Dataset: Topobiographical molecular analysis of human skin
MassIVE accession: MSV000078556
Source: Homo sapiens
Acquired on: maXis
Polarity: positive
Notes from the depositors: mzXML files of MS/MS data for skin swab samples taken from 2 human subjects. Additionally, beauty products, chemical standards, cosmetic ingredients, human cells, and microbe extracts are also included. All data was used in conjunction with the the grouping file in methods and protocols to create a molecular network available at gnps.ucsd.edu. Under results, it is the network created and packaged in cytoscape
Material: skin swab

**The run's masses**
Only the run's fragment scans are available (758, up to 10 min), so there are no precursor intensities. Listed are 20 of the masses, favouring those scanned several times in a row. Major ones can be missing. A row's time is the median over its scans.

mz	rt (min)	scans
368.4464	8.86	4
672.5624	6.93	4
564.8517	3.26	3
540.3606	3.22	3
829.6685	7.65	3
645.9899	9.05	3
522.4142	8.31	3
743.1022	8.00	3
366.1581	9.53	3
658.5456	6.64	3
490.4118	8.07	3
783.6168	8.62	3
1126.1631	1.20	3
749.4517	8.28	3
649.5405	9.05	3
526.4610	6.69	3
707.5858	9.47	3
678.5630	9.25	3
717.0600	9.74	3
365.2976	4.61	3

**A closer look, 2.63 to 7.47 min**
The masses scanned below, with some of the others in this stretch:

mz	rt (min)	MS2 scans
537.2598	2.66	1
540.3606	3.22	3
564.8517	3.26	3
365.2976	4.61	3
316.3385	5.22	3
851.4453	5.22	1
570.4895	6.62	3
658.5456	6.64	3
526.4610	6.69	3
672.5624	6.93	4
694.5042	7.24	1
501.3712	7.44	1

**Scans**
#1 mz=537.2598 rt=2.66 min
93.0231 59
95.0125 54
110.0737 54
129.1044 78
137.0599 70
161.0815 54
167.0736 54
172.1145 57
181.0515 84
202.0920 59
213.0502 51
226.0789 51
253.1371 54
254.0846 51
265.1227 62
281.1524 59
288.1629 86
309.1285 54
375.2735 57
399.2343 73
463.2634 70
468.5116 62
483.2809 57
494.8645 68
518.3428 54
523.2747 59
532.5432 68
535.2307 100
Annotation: Best ion formula, uncertain: C28H39O10+. What was isolated is the M+2 isotope of that ion.

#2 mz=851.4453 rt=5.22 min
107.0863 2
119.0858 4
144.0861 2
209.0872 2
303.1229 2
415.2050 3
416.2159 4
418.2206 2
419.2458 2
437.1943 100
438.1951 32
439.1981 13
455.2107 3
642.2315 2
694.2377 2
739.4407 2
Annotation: Tentatively Asimadoline, CN(C(=O)C(c1ccccc1)c1ccccc1)C(CN1CCC(O)C1)c1ccccc1 or a related isomer (C27H30N2O2, [2M+Na]+). This ion alone may not settle the call. (p = 0.58)

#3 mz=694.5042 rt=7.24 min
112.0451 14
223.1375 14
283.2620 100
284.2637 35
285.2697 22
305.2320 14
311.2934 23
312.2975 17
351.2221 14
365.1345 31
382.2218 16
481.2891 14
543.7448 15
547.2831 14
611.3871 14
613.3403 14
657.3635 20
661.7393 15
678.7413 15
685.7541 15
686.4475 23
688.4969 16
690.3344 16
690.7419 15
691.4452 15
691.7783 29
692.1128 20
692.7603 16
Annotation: Composition C34H73NNaO11+; not identified further. This ion alone may not settle the call.

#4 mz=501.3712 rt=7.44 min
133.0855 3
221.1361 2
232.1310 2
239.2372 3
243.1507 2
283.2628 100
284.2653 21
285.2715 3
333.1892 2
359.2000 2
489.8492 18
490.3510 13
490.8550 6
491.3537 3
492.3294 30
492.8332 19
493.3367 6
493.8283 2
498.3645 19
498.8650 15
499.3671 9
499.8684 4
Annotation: Best ion formula, uncertain: C26H54NaO7+. This ion alone may not settle the call.

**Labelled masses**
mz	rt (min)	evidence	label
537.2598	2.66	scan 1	perhaps an isotope peak of C28H39O10+, in a PEG-type series, so probably a contaminant
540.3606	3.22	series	probably an ethoxylated polymer, in a series with steps of C2H4O
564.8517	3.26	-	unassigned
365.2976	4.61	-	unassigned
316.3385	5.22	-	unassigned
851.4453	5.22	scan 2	tentatively Asimadoline or an isomer, C27H30N2O2 [2M+Na]+
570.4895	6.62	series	probably an ethoxylated polymer, in a series with steps of C2H4O
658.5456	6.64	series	probably an ethoxylated polymer, in a series with steps of C2H4O
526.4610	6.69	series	probably an ethoxylated polymer, in a series with steps of C2H4O
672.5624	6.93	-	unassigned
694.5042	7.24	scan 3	probably C34H73NNaO11+, in a PEG-type series, so probably a contaminant
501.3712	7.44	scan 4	tentatively C26H54NaO7+